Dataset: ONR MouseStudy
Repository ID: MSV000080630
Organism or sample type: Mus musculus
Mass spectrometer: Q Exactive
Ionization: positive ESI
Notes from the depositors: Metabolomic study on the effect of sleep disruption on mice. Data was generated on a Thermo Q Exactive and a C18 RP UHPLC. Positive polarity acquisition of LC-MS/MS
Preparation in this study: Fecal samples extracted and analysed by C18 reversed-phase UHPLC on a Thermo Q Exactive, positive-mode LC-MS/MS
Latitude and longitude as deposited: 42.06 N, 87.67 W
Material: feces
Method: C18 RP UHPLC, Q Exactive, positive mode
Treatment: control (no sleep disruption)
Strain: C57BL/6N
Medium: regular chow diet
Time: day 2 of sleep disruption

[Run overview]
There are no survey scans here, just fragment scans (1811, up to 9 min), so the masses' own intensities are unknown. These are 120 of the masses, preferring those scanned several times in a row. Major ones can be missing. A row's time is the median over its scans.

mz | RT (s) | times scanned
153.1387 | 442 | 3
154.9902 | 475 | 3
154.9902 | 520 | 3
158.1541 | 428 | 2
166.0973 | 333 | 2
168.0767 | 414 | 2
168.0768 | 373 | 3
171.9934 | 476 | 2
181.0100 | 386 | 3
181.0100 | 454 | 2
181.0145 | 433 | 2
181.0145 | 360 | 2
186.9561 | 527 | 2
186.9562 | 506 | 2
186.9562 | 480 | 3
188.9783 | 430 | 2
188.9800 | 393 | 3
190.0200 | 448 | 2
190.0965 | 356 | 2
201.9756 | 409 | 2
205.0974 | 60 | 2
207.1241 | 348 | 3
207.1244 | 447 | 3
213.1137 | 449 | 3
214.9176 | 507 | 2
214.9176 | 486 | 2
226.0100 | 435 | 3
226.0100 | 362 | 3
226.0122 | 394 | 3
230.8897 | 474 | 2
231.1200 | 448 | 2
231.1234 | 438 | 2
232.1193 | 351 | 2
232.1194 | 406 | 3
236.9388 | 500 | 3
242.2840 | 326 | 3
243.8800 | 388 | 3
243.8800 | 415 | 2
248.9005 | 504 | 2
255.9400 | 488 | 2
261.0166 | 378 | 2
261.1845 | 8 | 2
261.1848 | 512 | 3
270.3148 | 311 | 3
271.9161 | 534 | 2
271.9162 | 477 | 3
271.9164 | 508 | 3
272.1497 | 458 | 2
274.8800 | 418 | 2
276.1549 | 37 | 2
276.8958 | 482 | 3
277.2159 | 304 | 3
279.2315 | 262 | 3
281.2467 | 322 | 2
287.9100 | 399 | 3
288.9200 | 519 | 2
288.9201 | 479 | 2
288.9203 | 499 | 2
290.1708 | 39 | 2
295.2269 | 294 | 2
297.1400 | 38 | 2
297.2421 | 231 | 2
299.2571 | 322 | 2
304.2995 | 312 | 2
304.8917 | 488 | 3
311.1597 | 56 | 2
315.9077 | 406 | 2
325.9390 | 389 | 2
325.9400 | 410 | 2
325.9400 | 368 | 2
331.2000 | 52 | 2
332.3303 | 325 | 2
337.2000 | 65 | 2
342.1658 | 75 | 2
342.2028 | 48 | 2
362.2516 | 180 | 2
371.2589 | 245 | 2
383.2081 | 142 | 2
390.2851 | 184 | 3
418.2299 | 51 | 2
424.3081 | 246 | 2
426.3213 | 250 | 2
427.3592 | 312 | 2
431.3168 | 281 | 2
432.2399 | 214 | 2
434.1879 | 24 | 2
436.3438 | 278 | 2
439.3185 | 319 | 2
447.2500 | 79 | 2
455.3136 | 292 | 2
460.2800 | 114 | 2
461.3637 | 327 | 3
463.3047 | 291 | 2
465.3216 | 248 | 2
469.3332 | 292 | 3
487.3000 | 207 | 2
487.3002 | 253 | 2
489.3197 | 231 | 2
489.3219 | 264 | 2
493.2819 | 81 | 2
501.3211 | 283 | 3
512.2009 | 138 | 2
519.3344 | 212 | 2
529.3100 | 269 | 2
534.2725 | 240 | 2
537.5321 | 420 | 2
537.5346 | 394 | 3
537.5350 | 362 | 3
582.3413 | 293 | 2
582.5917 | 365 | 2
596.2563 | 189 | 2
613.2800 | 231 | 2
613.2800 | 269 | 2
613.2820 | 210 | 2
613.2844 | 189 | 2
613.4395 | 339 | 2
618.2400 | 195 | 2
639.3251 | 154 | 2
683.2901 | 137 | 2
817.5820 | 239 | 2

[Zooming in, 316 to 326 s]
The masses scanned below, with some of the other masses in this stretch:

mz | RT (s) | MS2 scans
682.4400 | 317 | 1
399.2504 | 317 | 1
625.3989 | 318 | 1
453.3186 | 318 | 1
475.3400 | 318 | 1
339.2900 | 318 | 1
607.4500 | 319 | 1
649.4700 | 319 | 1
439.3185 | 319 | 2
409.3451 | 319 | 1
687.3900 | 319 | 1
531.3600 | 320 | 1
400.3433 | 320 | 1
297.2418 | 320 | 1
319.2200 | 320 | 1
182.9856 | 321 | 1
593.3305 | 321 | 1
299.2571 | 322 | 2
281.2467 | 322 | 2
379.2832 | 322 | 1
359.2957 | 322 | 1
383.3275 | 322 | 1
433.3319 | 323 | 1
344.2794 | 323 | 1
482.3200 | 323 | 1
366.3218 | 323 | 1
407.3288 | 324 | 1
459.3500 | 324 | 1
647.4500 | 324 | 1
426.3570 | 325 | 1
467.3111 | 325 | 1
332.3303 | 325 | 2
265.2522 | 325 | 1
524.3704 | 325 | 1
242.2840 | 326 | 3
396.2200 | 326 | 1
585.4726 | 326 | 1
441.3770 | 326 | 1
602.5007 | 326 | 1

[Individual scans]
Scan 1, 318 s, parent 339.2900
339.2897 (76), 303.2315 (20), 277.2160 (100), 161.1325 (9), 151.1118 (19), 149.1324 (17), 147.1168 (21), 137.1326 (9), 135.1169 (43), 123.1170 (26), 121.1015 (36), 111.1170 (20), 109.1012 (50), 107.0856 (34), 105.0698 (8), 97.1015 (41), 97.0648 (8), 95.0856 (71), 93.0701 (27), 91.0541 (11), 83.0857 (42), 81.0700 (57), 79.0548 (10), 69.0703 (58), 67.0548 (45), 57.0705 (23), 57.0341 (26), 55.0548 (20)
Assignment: Ion formula C21H39O3+; adduct and structure open. (p = 1.00).
Peak assignments: 339.2897 C21H39O3+ (precursor) | 277.2160 C18H29O2+ | 161.1325 C12H17+ | 151.1118 C10H15O+ loss of C11H24O2 | 149.1324 C11H17+ loss of C10H22O3 | 147.1168 C11H15+ | 137.1326 C10H17+ | 135.1169 C10H15+ | 123.1170 C9H15+ | 111.1170 C8H15+ | 109.1012 C8H13+ | 107.0856 C8H11+ | 105.0698 C8H9+ | 97.1015 C7H13+ | 97.0648 C6H9O+ | 95.0856 C7H11+ | 93.0701 C7H9+ | 91.0541 C7H7+ | 83.0857 C6H11+ | 81.0700 C6H9+ | 79.0548 C6H7+ | 69.0703 C5H9+ | 67.0548 C5H7+ | 57.0705 C4H9+ | 57.0341 C3H5O+ | 55.0548 C4H7+

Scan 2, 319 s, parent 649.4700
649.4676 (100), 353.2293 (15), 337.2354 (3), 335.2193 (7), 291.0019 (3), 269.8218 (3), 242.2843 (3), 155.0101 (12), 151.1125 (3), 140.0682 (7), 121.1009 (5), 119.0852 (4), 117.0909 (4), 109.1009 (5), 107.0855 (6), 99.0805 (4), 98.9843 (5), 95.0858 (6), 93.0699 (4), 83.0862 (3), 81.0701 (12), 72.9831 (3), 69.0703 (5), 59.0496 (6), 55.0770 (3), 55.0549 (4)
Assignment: Fragments with one fitting formula: 151.1125 C10H15O+, 119.0852 C9H11+, 109.1009 C8H13+, 107.0855 C8H11+, 95.0858 C7H11+, 93.0699 C7H9+, 83.0862 C6H11+, 81.0701 C6H9+, 69.0703 C5H9+, 59.0496 C3H7O+, 55.0549 C4H7+. Formula: undetermined. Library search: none.

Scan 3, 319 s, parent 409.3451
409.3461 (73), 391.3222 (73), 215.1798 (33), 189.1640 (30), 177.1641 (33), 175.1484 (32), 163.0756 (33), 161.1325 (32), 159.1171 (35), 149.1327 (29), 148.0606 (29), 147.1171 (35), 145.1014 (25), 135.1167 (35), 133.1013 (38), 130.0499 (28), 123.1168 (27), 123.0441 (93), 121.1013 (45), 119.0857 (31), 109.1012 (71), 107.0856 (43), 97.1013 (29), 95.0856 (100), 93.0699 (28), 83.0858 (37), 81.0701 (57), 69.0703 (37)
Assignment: Ion formula probably C29H45O+. (p = 0.66).
Peak assignments: 409.3461 C29H45O+ (precursor) | 215.1798 C16H23+ loss of C13H22O | 189.1640 C14H21+ | 177.1641 C13H21+ | 175.1484 C13H19+ | 161.1325 C12H17+ | 159.1171 C12H15+ | 149.1327 C11H17+ | 147.1171 C11H15+ | 145.1014 C11H13+ | 135.1167 C10H15+ | 133.1013 C10H13+ | 123.1168 C9H15+ | 119.0857 C9H11+ | 109.1012 C8H13+ | 107.0856 C8H11+ | 97.1013 C7H13+ | 95.0856 C7H11+ | 93.0699 C7H9+ | 83.0858 C6H11+ | 81.0701 C6H9+ | 69.0703 C5H9+

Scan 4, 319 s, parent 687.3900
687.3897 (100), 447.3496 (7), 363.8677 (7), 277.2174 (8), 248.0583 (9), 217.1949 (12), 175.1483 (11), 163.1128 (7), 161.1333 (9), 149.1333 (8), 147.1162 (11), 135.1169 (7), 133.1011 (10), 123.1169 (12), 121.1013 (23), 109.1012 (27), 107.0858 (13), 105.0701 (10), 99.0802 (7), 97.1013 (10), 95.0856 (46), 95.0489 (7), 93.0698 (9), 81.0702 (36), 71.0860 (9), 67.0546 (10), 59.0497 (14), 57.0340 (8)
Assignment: Likely formula C33H60O13 ([M+Na]+, ion C33H60NaO13+). This ion alone may not settle the call. (p = 0.82).
Peak assignments: 687.3897 C33H60NaO13+ (precursor) | 447.3496 C28H47O4+ | 277.2174 C18H29O2+ | 217.1949 C16H25+ | 175.1483 C13H19+ | 163.1128 C11H15O+ | 161.1333 C12H17+ | 149.1333 C11H17+ | 147.1162 C11H15+ | 135.1169 C10H15+ | 133.1011 C10H13+ | 123.1169 C9H15+ | 109.1012 C8H13+ | 107.0858 C8H11+ | 105.0701 C8H9+ | 99.0802 C6H11O+ | 97.1013 C7H13+ | 95.0856 C7H11+ | 95.0489 C6H7O+ | 93.0698 C7H9+ | 81.0702 C6H9+ | 71.0860 C5H11+ | 67.0546 C5H7+ | 59.0497 C3H7O+ | 57.0340 C3H5O+

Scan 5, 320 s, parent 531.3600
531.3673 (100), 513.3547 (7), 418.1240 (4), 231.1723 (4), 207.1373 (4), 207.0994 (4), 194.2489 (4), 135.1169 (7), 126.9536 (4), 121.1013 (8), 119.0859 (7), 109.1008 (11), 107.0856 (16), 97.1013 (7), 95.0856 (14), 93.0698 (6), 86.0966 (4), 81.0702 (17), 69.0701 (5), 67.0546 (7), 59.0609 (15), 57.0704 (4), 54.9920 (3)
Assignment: Fragments with one fitting formula: 135.1169 C10H15+, 119.0859 C9H11+, 109.1008 C8H13+, 107.0856 C8H11+, 97.1013 C7H13+, 95.0856 C7H11+, 93.0698 C7H9+, 86.0966 C5H12N+, 81.0702 C6H9+, 69.0701 C5H9+, 67.0546 C5H7+, 59.0609 C2H7N2+, 57.0704 C4H9+. Often a marker: 86.0966 (leucine or isoleucine immonium); isomers are possible. Formula: undetermined. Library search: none.

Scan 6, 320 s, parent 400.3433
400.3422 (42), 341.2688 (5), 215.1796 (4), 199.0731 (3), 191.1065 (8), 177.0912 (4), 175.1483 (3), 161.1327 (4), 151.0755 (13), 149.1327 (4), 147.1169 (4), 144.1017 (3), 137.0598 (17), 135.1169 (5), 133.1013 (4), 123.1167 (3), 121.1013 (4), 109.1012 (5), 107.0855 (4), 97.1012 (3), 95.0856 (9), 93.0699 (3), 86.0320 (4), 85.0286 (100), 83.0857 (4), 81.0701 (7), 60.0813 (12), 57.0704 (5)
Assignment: Fragments are those of a acylcarnitine. Mass fits CAR 16:0, C23H45NO4, as [M+H]+.
Peak assignments: 400.3422 C23H46NO4+ (precursor) | 341.2688 C20H37O4+ loss of C3H9N | 191.1065 C12H15O2+ | 177.0912 C11H13O2+ | 161.1327 C12H17+ | 151.0755 C9H11O2+ | 137.0598 C8H9O2+ | 135.1169 C10H15+ | 109.1012 C8H13+ | 95.0856 C7H11+ | 85.0286 C4H5O2+ | 83.0857 C6H11+ | 81.0701 C6H9+ | 60.0813 C3H10N+ | 57.0704 C4H9+

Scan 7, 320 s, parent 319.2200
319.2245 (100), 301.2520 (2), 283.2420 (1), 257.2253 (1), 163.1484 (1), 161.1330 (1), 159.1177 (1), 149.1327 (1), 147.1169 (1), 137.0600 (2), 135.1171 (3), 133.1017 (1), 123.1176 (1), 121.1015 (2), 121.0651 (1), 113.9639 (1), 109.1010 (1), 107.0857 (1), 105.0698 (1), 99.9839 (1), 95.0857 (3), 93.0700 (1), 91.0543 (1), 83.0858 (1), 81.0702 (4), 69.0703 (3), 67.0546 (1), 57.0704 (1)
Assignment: Losses from the precursor: HCl to 283.2420. Fragments with one fitting formula: 163.1484 C12H19+, 161.1330 C12H17+, 159.1177 C12H15+, 149.1327 C11H17+, 147.1169 C11H15+, 135.1171 C10H15+, 133.1017 C10H13+, 123.1176 C9H15+, 109.1010 C8H13+, 107.0857 C8H11+, 105.0698 C8H9+, 95.0857 C7H11+, 93.0700 C7H9+, 91.0543 C7H7+, 83.0858 C6H11+, 81.0702 C6H9+, 69.0703 C5H9+, 67.0546 C5H7+, 57.0704 C4H9+. Often a marker: 91.0543 (benzyl or tropylium); isomers are possible. Formula: undetermined. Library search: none.

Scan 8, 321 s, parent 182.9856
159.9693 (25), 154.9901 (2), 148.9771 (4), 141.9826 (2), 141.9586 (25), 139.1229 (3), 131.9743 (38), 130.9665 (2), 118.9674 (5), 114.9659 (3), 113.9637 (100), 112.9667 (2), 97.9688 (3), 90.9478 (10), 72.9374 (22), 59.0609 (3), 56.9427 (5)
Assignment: Likely inorganic or metal-containing ion. (p = 0.80)

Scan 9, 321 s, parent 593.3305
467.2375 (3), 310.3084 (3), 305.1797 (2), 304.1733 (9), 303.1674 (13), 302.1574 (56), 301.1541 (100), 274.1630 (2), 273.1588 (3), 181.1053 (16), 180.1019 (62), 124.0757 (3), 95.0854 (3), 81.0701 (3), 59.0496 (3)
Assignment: Ion formula C33H45N4O6+; adduct and structure open. (p = 1.00). Likely class: Tetrapyrroles and derivatives.
Peak assignments: 303.1674 C12H23N4O5+ | 302.1574 C12H22N4O5+• | 301.1541 C17H21N2O3+ | 180.1019 C10H14NO2+

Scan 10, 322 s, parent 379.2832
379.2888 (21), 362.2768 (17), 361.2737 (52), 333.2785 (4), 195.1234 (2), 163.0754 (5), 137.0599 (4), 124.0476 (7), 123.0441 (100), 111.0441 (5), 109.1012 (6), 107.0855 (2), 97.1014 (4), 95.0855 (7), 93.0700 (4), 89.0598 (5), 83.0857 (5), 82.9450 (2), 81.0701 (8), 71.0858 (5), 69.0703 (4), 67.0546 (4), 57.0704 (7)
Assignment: Likely formula C23H38O4 ([M+H]+, ion C23H39O4+). (p = 0.93).
Peak assignments: 379.2888 C23H39O4+ (precursor) | 361.2737 C23H37O3+ loss of H2O | 333.2785 C22H37O2+ loss of CH2O2 | 163.0754 C10H11O2+ | 123.0441 C7H7O2+ | 111.0441 C6H7O2+ | 109.1012 C8H13+ | 95.0855 C7H11+ | 83.0857 C6H11+ | 81.0701 C6H9+ | 71.0858 C5H11+ | 67.0546 C5H7+ | 57.0704 C4H9+

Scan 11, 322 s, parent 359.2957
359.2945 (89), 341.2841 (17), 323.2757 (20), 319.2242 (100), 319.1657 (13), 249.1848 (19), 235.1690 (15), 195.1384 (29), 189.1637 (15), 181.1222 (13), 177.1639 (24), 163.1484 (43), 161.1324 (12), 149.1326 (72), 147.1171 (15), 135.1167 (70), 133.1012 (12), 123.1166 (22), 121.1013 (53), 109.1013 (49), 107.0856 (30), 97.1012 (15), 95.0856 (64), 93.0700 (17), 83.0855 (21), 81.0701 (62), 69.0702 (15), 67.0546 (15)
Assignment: [M+H-H2O]+ of C24H40O3; best candidate, uncertain: Lithocholic acid, CC(CCC(=O)O)C1CCC2C3CCC4CC(O)CCC4(C)C3CCC12C. (p = 0.60).
Peak assignments: 359.2945 C24H39O2+ (precursor) | 341.2841 C24H37O+ loss of H2O | 323.2757 C24H35+ loss of 2 H2O | 249.1848 C16H25O2+ loss of C8H14 | 235.1690 C15H23O2+ loss of C9H16 | 195.1384 C12H19O2+ loss of C12H20 | 189.1637 C14H21+ loss of C10H18O2 | 181.1222 C11H17O2+ loss of C13H22 | 177.1639 C13H21+ loss of C11H18O2 | 163.1484 C12H19+ loss of C12H20O2 | 161.1324 C12H17+ loss of C12H22O2 | 149.1326 C11H17+ | 147.1171 C11H15+ | 135.1167 C10H15+ | 133.1012 C10H13+ | 123.1166 C9H15+ | 109.1013 C8H13+ | 107.0856 C8H11+ | 97.1012 C7H13+ | 95.0856 C7H11+ | 93.0700 C7H9+ | 83.0855 C6H11+ | 81.0701 C6H9+ | 69.0702 C5H9+ | 67.0546 C5H7+
Chance of each structure for C24H40O3 [M+H-H2O]+: Lithocholic acid, CC(CCC(=O)O)C1CCC2C3CCC4CC(O)CCC4(C)C3CCC12C, p=60% | CC(CCC(=O)O)C1CCC2C3CCC4CCCC(O)C4(C)C3CCC12C, p=4% | 7alpha-Hydroxy-5beta-cholan-24-oic Acid, CC(CCC(=O)O)C1CCC2C3C(O)CC4CCCCC4(C)C3CCC12C, p=3% | something else, p=33%

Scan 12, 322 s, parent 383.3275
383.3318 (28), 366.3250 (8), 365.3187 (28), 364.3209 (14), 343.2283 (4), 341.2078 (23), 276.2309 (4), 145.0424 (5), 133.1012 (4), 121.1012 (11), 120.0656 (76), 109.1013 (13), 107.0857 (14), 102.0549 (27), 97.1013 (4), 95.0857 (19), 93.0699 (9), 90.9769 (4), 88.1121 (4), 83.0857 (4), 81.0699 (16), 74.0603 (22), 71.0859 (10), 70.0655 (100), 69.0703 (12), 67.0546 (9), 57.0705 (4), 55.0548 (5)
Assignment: Level 4: C22H42N2O3 | [M+H]+.
Peak assignments: 365.3187 C22H41N2O2+ loss of H2O | 133.1012 C10H13+ | 120.0656 C4H10NO3+ | 109.1013 C8H13+ | 107.0857 C8H11+ | 102.0549 C4H8NO2+ | 97.1013 C7H13+ | 95.0857 C7H11+ | 93.0699 C7H9+ | 88.1121 C5H14N+ | 83.0857 C6H11+ | 81.0699 C6H9+ | 74.0603 C3H8NO+ | 71.0859 C5H11+ | 70.0655 C4H8N+ | 69.0703 C5H9+ | 67.0546 C5H7+ | 55.0548 C4H7+

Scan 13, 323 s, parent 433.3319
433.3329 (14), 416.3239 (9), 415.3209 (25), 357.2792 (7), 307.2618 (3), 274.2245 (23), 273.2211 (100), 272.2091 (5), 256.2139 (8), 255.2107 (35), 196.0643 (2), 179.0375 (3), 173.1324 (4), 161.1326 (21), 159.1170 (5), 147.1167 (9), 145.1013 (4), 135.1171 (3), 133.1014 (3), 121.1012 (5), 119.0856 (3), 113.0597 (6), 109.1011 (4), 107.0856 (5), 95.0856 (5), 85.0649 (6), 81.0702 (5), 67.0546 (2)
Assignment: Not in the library, but it fragments like Tigogenin (CC1CCC2(OC1)OC1CC3C4CCC5CC(O)CCC5(C)C4CCC3(C)C1C2C) offset by +15.9949 = +O. (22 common, 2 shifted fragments) Ion C27H45O4+, neutral C27H44O4. The scaffold is a hypothesis.
Peak assignments: 433.3329 C27H45O4+ (precursor) | 273.2211 C19H29O+ loss of C8H16O3 | 255.2107 C19H27+ loss of C8H18O4 | 173.1324 C13H17+ | 161.1326 C12H17+ | 159.1170 C12H15+ | 147.1167 C11H15+ | 145.1013 C11H13+ | 135.1171 C10H15+ | 133.1014 C10H13+ | 119.0856 C9H11+ | 109.1011 C8H13+ | 107.0856 C8H11+ | 95.0856 C7H11+ | 85.0649 C5H9O+ | 81.0702 C6H9+ | 67.0546 C5H7+

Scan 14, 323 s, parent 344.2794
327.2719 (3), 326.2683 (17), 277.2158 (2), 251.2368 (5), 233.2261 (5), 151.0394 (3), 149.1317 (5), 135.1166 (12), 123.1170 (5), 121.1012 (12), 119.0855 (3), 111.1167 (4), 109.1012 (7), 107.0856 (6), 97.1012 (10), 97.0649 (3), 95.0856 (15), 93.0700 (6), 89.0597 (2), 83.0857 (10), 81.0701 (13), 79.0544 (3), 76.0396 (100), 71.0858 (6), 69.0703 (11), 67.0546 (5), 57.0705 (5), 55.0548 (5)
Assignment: Ion formula C19H38NO4+; adduct and structure open. (p = 1.00). Likely class: Carboxylic acids and derivatives.
Peak assignments: 326.2683 C19H36NO3+ loss of H2O | 251.2368 C17H31O+ loss of C2H7NO3 | 233.2261 C17H29+ | 149.1317 C11H17+ | 135.1166 C10H15+ | 123.1170 C9H15+ | 111.1167 C8H15+ | 109.1012 C8H13+ | 107.0856 C8H11+ | 97.1012 C7H13+ | 95.0856 C7H11+ | 93.0700 C7H9+ | 83.0857 C6H11+ | 81.0701 C6H9+ | 76.0396 C2H6NO2+ | 71.0858 C5H11+ | 69.0703 C5H9+ | 67.0546 C5H7+ | 57.0705 C4H9+ | 55.0548 C4H7+

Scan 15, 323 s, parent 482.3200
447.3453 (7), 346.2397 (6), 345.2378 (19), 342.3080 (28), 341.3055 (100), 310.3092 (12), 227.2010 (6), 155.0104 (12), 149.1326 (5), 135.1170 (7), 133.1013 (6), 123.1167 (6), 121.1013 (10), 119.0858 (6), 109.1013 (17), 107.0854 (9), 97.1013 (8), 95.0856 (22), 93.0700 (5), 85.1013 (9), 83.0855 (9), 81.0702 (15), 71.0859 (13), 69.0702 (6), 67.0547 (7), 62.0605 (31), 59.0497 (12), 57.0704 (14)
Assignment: Level 3: C23H48NO7P | [M+H]+ | LPE 18:0 or isomer.
Peak assignments: 341.3055 C21H41O3+ loss of C2H8NO4P | 310.3092 C20H40NO+ loss of C3H9O6P | 155.0104 C3H8O5P+ | 135.1170 C10H15+ | 133.1013 C10H13+ | 123.1167 C9H15+ | 119.0858 C9H11+ | 109.1013 C8H13+ | 107.0854 C8H11+ | 97.1013 C7H13+ | 95.0856 C7H11+ | 93.0700 C7H9+ | 85.1013 C6H13+ | 83.0855 C6H11+ | 81.0702 C6H9+ | 71.0859 C5H11+ | 69.0702 C5H9+ | 67.0547 C5H7+ | 62.0605 C2H8NO+ | 57.0704 C4H9+

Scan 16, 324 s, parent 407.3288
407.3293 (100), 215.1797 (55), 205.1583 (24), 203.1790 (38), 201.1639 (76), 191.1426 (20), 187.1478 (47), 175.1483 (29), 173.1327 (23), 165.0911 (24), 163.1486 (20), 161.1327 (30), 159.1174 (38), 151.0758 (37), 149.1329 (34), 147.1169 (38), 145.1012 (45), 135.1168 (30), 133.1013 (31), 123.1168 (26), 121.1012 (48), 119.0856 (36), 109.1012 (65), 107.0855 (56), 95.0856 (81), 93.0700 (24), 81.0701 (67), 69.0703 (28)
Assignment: Ion formula C29H43O+; adduct and structure open. (p = 1.00).
Peak assignments: 407.3293 C29H43O+ (precursor) | 215.1797 C16H23+ loss of C13H20O | 205.1583 C14H21O+ | 203.1790 C15H23+ | 201.1639 C15H21+ | 191.1426 C13H19O+ | 187.1478 C14H19+ | 175.1483 C13H19+ | 173.1327 C13H17+ | 163.1486 C12H19+ | 161.1327 C12H17+ | 159.1174 C12H15+ | 149.1329 C11H17+ | 147.1169 C11H15+ | 145.1012 C11H13+ | 135.1168 C10H15+ | 133.1013 C10H13+ | 123.1168 C9H15+ | 119.0856 C9H11+ | 109.1012 C8H13+ | 107.0855 C8H11+ | 95.0856 C7H11+ | 93.0700 C7H9+ | 81.0701 C6H9+ | 69.0703 C5H9+

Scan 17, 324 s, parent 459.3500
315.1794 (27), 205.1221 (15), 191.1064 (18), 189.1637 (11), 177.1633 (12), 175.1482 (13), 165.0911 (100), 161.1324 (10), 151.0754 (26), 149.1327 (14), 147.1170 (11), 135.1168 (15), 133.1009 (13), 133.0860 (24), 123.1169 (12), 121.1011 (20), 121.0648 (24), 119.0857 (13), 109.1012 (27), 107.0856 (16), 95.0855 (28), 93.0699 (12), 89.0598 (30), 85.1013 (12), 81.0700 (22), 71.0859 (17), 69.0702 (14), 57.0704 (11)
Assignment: Likely formula C29H46O4 ([M+H]+, ion C29H47O4+). This scan alone may not settle the call. (p = 0.74).
Peak assignments: 205.1221 C13H17O2+ | 191.1064 C12H15O2+ | 189.1637 C14H21+ | 177.1633 C13H21+ | 175.1482 C13H19+ | 165.0911 C10H13O2+ | 161.1324 C12H17+ | 151.0754 C9H11O2+ | 149.1327 C11H17+ | 147.1170 C11H15+ | 135.1168 C10H15+ | 133.1009 C10H13+ | 123.1169 C9H15+ | 121.0648 C8H9O+ | 119.0857 C9H11+ | 109.1012 C8H13+ | 107.0856 C8H11+ | 95.0855 C7H11+ | 93.0699 C7H9+ | 85.1013 C6H13+ | 81.0700 C6H9+ | 71.0859 C5H11+ | 69.0702 C5H9+ | 57.0704 C4H9+

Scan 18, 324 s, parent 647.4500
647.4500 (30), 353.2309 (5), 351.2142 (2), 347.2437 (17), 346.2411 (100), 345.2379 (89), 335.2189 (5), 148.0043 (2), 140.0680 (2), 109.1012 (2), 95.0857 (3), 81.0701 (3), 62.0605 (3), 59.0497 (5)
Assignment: Ion formula probably C36H64NaO8+. This scan alone may not settle the call.

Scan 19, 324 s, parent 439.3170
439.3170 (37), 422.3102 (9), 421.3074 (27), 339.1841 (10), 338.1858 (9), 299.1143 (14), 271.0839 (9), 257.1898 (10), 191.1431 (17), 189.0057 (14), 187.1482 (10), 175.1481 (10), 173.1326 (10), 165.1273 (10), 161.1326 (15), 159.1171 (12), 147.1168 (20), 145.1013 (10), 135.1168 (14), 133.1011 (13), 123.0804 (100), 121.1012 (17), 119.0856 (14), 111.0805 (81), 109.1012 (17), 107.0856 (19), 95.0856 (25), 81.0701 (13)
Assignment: Ion formula C29H43O3+; adduct and structure open. This scan alone may not settle the call. (p = 0.97).
Peak assignments: 439.3170 C29H43O3+ (precursor) | 421.3074 C29H41O2+ loss of H2O | 257.1898 C18H25O+ loss of C11H18O2 | 191.1431 C13H19O+ | 187.1482 C14H19+ | 175.1481 C13H19+ | 173.1326 C13H17+ | 165.1273 C11H17O+ | 161.1326 C12H17+ | 159.1171 C12H15+ | 147.1168 C11H15+ | 145.1013 C11H13+ | 135.1168 C10H15+ | 133.1011 C10H13+ | 123.0804 C8H11O+ | 119.0856 C9H11+ | 111.0805 C7H11O+ | 109.1012 C8H13+ | 107.0856 C8H11+ | 95.0856 C7H11+ | 81.0701 C6H9+

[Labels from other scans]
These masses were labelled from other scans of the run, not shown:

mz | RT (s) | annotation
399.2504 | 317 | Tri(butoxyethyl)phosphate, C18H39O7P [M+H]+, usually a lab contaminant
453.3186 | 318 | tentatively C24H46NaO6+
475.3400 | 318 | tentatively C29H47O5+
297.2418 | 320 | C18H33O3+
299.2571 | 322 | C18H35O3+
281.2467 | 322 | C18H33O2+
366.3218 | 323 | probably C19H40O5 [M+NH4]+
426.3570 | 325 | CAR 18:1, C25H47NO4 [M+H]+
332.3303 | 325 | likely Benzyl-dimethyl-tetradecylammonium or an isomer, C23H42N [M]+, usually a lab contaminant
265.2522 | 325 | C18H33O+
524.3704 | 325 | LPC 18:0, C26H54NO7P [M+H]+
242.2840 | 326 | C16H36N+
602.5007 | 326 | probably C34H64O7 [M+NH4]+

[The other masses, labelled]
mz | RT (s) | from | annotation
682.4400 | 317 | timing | probably [M+NH4]+ of the molecule that gives 687.3900 (C33H60O13)
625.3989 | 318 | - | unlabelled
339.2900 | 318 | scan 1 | C21H39O3+
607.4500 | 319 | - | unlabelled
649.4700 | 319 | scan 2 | unlabelled
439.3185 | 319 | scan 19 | probably C29H43O3+
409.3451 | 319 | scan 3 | tentatively C29H45O+
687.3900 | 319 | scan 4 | probably C33H60O13 [M+Na]+
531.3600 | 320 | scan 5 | unlabelled
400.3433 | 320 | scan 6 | CAR 16:0, C23H45NO4 [M+H]+
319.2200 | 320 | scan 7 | unlabelled
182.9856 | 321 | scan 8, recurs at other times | probably an inorganic or metal-containing ion (perhaps background, or a peak's tail)
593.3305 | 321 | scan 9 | C33H45N4O6+
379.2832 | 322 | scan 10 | probably C23H38O4 [M+H]+
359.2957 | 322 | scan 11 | tentatively Lithocholic acid, C24H40O3 [M+H-H2O]+
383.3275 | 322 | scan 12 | probably C22H42N2O3 [M+H]+
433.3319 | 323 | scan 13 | C27H45O4+
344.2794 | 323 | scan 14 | C19H38NO4+
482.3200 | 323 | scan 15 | tentatively LPE 18:0 or an isomer, C23H48NO7P [M+H]+
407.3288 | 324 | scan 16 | C29H43O+
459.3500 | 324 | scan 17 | probably C29H46O4 [M+H]+
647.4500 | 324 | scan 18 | tentatively C36H64NaO8+
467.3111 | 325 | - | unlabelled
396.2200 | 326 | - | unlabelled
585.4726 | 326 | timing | probably [M+H]+ of the molecule that gives 602.5007 (C34H64O7)
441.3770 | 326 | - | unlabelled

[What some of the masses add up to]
- At 319 s, 2 masses probably come from one molecule, C33H60O13: 687.3900 [M+Na]+ and 682.4400 [M+NH4]+.
- At 326 s, 2 masses probably come from one molecule, C34H64O7: 602.5007 [M+NH4]+ and 585.4726 [M+H]+.